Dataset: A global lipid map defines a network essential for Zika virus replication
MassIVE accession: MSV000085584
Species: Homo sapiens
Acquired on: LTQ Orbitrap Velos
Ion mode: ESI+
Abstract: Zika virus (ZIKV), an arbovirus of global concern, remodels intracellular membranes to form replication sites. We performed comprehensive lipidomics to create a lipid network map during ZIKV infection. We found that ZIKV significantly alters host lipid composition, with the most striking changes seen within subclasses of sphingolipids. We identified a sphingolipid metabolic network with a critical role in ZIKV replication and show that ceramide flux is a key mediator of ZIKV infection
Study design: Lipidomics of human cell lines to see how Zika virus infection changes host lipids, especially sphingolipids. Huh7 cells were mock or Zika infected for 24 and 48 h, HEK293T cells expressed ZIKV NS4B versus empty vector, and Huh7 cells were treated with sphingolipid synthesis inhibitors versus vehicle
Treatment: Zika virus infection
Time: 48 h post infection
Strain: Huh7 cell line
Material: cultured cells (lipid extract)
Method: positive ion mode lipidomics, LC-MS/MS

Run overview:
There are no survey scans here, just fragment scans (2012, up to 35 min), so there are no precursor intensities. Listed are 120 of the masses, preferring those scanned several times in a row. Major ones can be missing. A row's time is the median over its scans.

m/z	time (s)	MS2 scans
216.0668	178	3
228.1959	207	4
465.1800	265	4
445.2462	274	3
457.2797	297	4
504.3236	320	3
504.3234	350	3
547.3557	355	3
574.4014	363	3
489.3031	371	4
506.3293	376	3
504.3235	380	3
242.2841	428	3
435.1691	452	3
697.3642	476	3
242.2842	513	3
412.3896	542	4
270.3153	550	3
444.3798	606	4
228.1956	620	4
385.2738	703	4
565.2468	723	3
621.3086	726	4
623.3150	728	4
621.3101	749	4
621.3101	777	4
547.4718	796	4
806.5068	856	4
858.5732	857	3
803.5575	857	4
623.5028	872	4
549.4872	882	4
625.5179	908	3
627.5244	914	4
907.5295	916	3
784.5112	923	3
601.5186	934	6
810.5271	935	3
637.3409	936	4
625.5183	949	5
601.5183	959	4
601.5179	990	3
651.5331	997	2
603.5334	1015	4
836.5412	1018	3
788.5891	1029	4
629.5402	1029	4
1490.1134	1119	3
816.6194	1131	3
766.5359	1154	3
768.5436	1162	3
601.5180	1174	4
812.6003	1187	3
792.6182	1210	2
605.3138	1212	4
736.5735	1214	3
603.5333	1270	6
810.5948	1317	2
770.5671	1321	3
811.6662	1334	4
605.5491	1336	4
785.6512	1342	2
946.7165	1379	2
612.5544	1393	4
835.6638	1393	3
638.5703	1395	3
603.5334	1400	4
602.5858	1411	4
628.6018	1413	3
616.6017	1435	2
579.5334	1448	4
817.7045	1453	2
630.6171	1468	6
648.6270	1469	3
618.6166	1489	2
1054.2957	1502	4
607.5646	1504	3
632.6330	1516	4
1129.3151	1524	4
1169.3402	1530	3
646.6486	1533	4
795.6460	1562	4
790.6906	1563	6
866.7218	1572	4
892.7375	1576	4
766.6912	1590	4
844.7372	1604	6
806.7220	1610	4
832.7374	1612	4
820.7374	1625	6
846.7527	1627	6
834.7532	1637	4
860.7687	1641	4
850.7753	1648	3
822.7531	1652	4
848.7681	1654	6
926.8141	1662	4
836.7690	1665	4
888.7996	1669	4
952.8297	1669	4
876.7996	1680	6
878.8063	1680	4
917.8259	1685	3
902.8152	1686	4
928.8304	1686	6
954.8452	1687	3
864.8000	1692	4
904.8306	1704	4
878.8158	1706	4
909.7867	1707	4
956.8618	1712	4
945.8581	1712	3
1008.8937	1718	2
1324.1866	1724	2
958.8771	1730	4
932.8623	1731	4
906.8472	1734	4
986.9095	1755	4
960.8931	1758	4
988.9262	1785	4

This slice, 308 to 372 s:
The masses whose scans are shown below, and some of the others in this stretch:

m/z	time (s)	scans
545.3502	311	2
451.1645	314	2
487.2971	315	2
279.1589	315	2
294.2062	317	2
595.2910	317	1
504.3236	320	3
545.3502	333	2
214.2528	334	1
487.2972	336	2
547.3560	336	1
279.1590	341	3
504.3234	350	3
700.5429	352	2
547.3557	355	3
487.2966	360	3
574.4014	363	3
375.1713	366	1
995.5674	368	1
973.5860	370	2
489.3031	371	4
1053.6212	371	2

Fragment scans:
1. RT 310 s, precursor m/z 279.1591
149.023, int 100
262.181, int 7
C16H23O4+; most likely C16H22O4 as [M+H]+. No structure assigned. Confidence 0.96. Likely class: Benzene and substituted derivatives.
Assigned peaks: 149.023 = C8H5O3+

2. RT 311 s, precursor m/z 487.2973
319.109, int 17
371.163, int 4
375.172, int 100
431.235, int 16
C29H44O4P+; most likely C29H43O4P as [M+H]+. No structure assigned. Confidence 0.77.
Chance of each structure for C29H43O4P [M+H]+: CC(C)(C)c1cc2c(c(C(C)(C)C)c1)OP(=O)(O)Oc1c(cc(C(C)(C)C)cc1C(C)(C)C)C2, p=0.32; not listed, p=0.68
Assigned peaks: 319.109 = C17H20O4P+; 375.172 = C21H28O4P+; 431.235 = C25H36O4P+ (loss of C4H8)

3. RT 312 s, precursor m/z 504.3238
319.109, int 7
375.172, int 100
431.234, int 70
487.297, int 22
Ion formula probably C29H47NO4P+. Confidence 0.59.
Chance of each structure for C29H43O4P [M+NH4]+: CC(C)(C)c1cc2c(c(C(C)(C)C)c1)OP(=O)(O)Oc1c(cc(C(C)(C)C)cc1C(C)(C)C)C2, p=0.47; not listed, p=0.53
Assigned peaks: 319.109 = C17H20O4P+; 375.172 = C21H28O4P+; 431.234 = C25H36O4P+ (loss of C4H11N); 487.297 = C29H44O4P+ (loss of NH3)

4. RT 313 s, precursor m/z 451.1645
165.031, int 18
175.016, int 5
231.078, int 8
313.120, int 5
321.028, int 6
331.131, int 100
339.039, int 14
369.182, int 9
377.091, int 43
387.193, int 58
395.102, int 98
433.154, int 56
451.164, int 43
Losses from the precursor: H2O to 433.154, C4H8 to 395.102. Candidate ion formulas, none certain: C19H33O8P2+, score 0.32.

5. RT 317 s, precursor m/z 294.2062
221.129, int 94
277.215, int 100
Composition C17H28NO3+; not identified further. This scan alone may not settle the call. Much of the strong signal is not assigned to this ion.

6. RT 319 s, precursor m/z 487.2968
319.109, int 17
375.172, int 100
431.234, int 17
Tentatively CC(C)(C)c1cc2c(c(C(C)(C)C)c1)OP(=O)(O)Oc1c(cc(C(C)(C)C)cc1C(C)(C)C)C2 (C29H43O4P, [M+H]+). Confidence 0.53. Likely class: Organic phosphoric acids and derivatives.
Chance of each structure for C29H43O4P [M+H]+: CC(C)(C)c1cc2c(c(C(C)(C)C)c1)OP(=O)(O)Oc1c(cc(C(C)(C)C)cc1C(C)(C)C)C2, p=0.53; CC(C)(C)c1ccc2c(C(C)(C)C)c1Cc1c(C(C)(C)C)ccc(c1C(C)(C)C)OP(=O)(O)O2, p=0.04; COP1(=O)Oc2c(cc(C(C)(C)C)cc2C(C)(C)C)-c2cc(C(C)(C)C)cc(C(C)(C)C)c2O1, p=0.04; CC(C)(C)c1cc2c(c(C(C)(C)C)c1)Cc1c(cc(C(C)(C)C)cc1C(C)(C)C)OP(=O)(O)O2, p=0.04; not listed, p=0.35
Assigned peaks: 319.109 = C17H20O4P+; 375.172 = C21H28O4P+; 431.234 = C25H36O4P+ (loss of C4H8)

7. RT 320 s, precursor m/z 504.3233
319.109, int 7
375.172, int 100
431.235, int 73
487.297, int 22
Ion formula probably C29H47NO4P+. Confidence 0.59.
Chance of each structure for C29H43O4P [M+NH4]+: CC(C)(C)c1cc2c(c(C(C)(C)C)c1)OP(=O)(O)Oc1c(cc(C(C)(C)C)cc1C(C)(C)C)C2, p=0.47; not listed, p=0.53
Assigned peaks: 319.109 = C17H20O4P+; 375.172 = C21H28O4P+; 431.235 = C25H36O4P+ (loss of C4H11N); 487.297 = C29H44O4P+ (loss of NH3)

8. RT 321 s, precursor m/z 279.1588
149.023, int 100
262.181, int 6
Composition C16H23O4+; not identified further. This scan alone may not settle the call. Confidence 0.96.
Chance of each structure for C16H22O4 [M+H]+: Dibutyl phthalate, CCCCOC(=O)c1ccccc1C(=O)OCCCC, p=0.27; Diisobutyl phthalate, CC(C)COC(=O)c1ccccc1C(=O)OCC(C)C, p=0.06; Octyl hydrogen phthalate, CCCCCCCCOC(=O)c1ccccc1C(=O)O, p=0.05; not listed, p=0.62
Assigned peaks: 149.023 = C8H5O3+

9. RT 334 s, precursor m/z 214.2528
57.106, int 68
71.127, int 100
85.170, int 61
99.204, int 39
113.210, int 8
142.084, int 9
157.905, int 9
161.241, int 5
Ion formula probably C14H32N+. This scan alone may not settle the call. Much of the strong signal is not assigned to this ion.

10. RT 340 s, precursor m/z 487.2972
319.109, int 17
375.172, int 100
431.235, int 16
Tentatively CC(C)(C)c1cc2c(c(C(C)(C)C)c1)OP(=O)(O)Oc1c(cc(C(C)(C)C)cc1C(C)(C)C)C2 (C29H43O4P, [M+H]+). Confidence 0.54.
Chance of each structure for C29H43O4P [M+H]+: CC(C)(C)c1cc2c(c(C(C)(C)C)c1)OP(=O)(O)Oc1c(cc(C(C)(C)C)cc1C(C)(C)C)C2, p=0.54; CC(C)(C)c1ccc2c(C(C)(C)C)c1Cc1c(C(C)(C)C)ccc(c1C(C)(C)C)OP(=O)(O)O2, p=0.04; COP1(=O)Oc2c(cc(C(C)(C)C)cc2C(C)(C)C)-c2cc(C(C)(C)C)cc(C(C)(C)C)c2O1, p=0.04; CC(C)(C)c1cc2c(c(C(C)(C)C)c1)Cc1c(cc(C(C)(C)C)cc1C(C)(C)C)OP(=O)(O)O2, p=0.04; not listed, p=0.34
Assigned peaks: 319.109 = C17H20O4P+; 375.172 = C21H28O4P+; 431.235 = C25H36O4P+ (loss of C4H8)

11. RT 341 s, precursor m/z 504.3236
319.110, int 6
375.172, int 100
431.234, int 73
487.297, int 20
Ion formula probably C29H47NO4P+. Confidence 0.59.
Chance of each structure for C29H43O4P [M+NH4]+: CC(C)(C)c1cc2c(c(C(C)(C)C)c1)OP(=O)(O)Oc1c(cc(C(C)(C)C)cc1C(C)(C)C)C2, p=0.47; not listed, p=0.53
Assigned peaks: 319.110 = C17H20O4P+; 375.172 = C21H28O4P+; 431.234 = C25H36O4P+ (loss of C4H11N); 487.297 = C29H44O4P+ (loss of NH3)

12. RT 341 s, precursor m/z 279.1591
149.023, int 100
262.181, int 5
C16H23O4+; most likely C16H22O4 as [M+H]+. No structure assigned. Confidence 0.98. Likely class: Benzene and substituted derivatives.
Assigned peaks: 149.023 = C8H5O3+

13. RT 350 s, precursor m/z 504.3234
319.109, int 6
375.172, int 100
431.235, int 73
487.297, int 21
Ion formula probably C29H47NO4P+. Confidence 0.59.
Chance of each structure for C29H43O4P [M+NH4]+: CC(C)(C)c1cc2c(c(C(C)(C)C)c1)OP(=O)(O)Oc1c(cc(C(C)(C)C)cc1C(C)(C)C)C2, p=0.47; not listed, p=0.53
Assigned peaks: 319.109 = C17H20O4P+; 375.172 = C21H28O4P+; 431.235 = C25H36O4P+ (loss of C4H11N); 487.297 = C29H44O4P+ (loss of NH3)

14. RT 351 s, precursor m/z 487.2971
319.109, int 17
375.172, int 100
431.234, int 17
Tentatively CC(C)(C)c1cc2c(c(C(C)(C)C)c1)OP(=O)(O)Oc1c(cc(C(C)(C)C)cc1C(C)(C)C)C2 (C29H43O4P, [M+H]+). Confidence 0.53. Likely class: Organic phosphoric acids and derivatives.
Chance of each structure for C29H43O4P [M+H]+: CC(C)(C)c1cc2c(c(C(C)(C)C)c1)OP(=O)(O)Oc1c(cc(C(C)(C)C)cc1C(C)(C)C)C2, p=0.53; CC(C)(C)c1ccc2c(C(C)(C)C)c1Cc1c(C(C)(C)C)ccc(c1C(C)(C)C)OP(=O)(O)O2, p=0.04; COP1(=O)Oc2c(cc(C(C)(C)C)cc2C(C)(C)C)-c2cc(C(C)(C)C)cc(C(C)(C)C)c2O1, p=0.04; CC(C)(C)c1cc2c(c(C(C)(C)C)c1)Cc1c(cc(C(C)(C)C)cc1C(C)(C)C)OP(=O)(O)O2, p=0.04; not listed, p=0.35
Assigned peaks: 319.109 = C17H20O4P+; 375.172 = C21H28O4P+; 431.234 = C25H36O4P+ (loss of C4H8)

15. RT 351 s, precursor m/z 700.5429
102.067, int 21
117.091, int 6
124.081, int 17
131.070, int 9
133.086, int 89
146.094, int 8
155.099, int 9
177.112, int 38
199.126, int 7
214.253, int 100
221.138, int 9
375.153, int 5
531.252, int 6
Small ions: 133.086 C6H13O3+, 117.091 C6H13O2+. Often a marker: 133.086 (polyethylene glycol unit); isomers are possible.

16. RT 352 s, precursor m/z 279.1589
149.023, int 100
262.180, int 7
C16H23O4+; most likely C16H22O4 as [M+H]+. No structure assigned. Confidence 0.77.
Chance of each structure for C16H22O4 [M+H]+: Dibutyl phthalate, CCCCOC(=O)c1ccccc1C(=O)OCCCC, p=0.27; Diisobutyl phthalate, CC(C)COC(=O)c1ccccc1C(=O)OCC(C)C, p=0.07; Octyl hydrogen phthalate, CCCCCCCCOC(=O)c1ccccc1C(=O)O, p=0.06; not listed, p=0.60
Assigned peaks: 149.023 = C8H5O3+

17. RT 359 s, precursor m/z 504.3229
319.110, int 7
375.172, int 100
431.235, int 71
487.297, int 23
Ion formula probably C29H47NO4P+. Confidence 0.59.
Chance of each structure for C29H43O4P [M+NH4]+: CC(C)(C)c1cc2c(c(C(C)(C)C)c1)OP(=O)(O)Oc1c(cc(C(C)(C)C)cc1C(C)(C)C)C2, p=0.47; not listed, p=0.53
Assigned peaks: 319.110 = C17H20O4P+; 375.172 = C21H28O4P+; 431.235 = C25H36O4P+ (loss of C4H11N); 487.297 = C29H44O4P+ (loss of NH3)

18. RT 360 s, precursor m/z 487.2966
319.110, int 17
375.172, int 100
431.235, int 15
Tentatively CC(C)(C)c1cc2c(c(C(C)(C)C)c1)OP(=O)(O)Oc1c(cc(C(C)(C)C)cc1C(C)(C)C)C2 (C29H43O4P, [M+H]+). Confidence 0.54.
Chance of each structure for C29H43O4P [M+H]+: CC(C)(C)c1cc2c(c(C(C)(C)C)c1)OP(=O)(O)Oc1c(cc(C(C)(C)C)cc1C(C)(C)C)C2, p=0.54; CC(C)(C)c1ccc2c(C(C)(C)C)c1Cc1c(C(C)(C)C)ccc(c1C(C)(C)C)OP(=O)(O)O2, p=0.04; COP1(=O)Oc2c(cc(C(C)(C)C)cc2C(C)(C)C)-c2cc(C(C)(C)C)cc(C(C)(C)C)c2O1, p=0.04; CC(C)(C)c1cc2c(c(C(C)(C)C)c1)Cc1c(cc(C(C)(C)C)cc1C(C)(C)C)OP(=O)(O)O2, p=0.04; not listed, p=0.34
Assigned peaks: 319.110 = C17H20O4P+; 375.172 = C21H28O4P+; 431.235 = C25H36O4P+ (loss of C4H8)

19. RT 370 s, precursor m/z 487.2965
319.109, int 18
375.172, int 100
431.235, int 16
Tentatively CC(C)(C)c1cc2c(c(C(C)(C)C)c1)OP(=O)(O)Oc1c(cc(C(C)(C)C)cc1C(C)(C)C)C2 (C29H43O4P, [M+H]+). Confidence 0.54. Likely class: Organic phosphoric acids and derivatives.
Chance of each structure for C29H43O4P [M+H]+: CC(C)(C)c1cc2c(c(C(C)(C)C)c1)OP(=O)(O)Oc1c(cc(C(C)(C)C)cc1C(C)(C)C)C2, p=0.54; CC(C)(C)c1ccc2c(C(C)(C)C)c1Cc1c(C(C)(C)C)ccc(c1C(C)(C)C)OP(=O)(O)O2, p=0.04; COP1(=O)Oc2c(cc(C(C)(C)C)cc2C(C)(C)C)-c2cc(C(C)(C)C)cc(C(C)(C)C)c2O1, p=0.04; CC(C)(C)c1cc2c(c(C(C)(C)C)c1)Cc1c(cc(C(C)(C)C)cc1C(C)(C)C)OP(=O)(O)O2, p=0.04; not listed, p=0.34
Assigned peaks: 319.109 = C17H20O4P+; 375.172 = C21H28O4P+; 431.235 = C25H36O4P+ (loss of C4H8)

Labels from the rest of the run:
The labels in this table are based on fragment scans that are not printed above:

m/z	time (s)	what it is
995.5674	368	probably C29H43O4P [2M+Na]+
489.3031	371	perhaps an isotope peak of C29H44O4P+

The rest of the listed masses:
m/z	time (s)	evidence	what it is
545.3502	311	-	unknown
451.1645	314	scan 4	unknown
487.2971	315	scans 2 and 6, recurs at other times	tentatively CC(C)(C)c1cc2c(c(C(C)(C)C)c1)OP(=O)(O)Oc1c(cc(C(C)(C)C)cc1C(C)(C)C)C2, C29H43O4P [M+H]+, usually a lab contaminant (perhaps background, or a peak's tail)
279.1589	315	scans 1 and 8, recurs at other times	probably C16H22O4 [M+H]+ (perhaps background, or a peak's tail)
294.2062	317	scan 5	probably C17H28NO3+ (the spectrum may be mixed)
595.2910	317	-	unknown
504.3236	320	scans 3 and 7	tentatively C29H47NO4P+
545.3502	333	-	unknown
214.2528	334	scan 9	tentatively C14H32N+ (the spectrum may be mixed)
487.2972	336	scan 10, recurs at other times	tentatively CC(C)(C)c1cc2c(c(C(C)(C)C)c1)OP(=O)(O)Oc1c(cc(C(C)(C)C)cc1C(C)(C)C)C2, C29H43O4P [M+H]+, usually a lab contaminant (perhaps background, or a peak's tail)
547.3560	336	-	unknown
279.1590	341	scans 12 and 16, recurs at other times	probably C16H22O4 [M+H]+ (perhaps background, or a peak's tail)
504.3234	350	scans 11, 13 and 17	tentatively C29H47NO4P+
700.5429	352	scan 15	unknown
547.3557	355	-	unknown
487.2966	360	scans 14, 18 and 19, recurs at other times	tentatively CC(C)(C)c1cc2c(c(C(C)(C)C)c1)OP(=O)(O)Oc1c(cc(C(C)(C)C)cc1C(C)(C)C)C2, C29H43O4P [M+H]+, usually a lab contaminant (perhaps background, or a peak's tail)
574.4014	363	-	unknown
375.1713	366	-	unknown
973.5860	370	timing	probably [2M+H]+ of the molecule that gives 995.5674 (C29H43O4P)
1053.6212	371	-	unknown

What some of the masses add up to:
- At 368 s, 2 masses probably come from one molecule, C29H43O4P: 995.5674 [2M+Na]+ and 973.5860 [2M+H]+.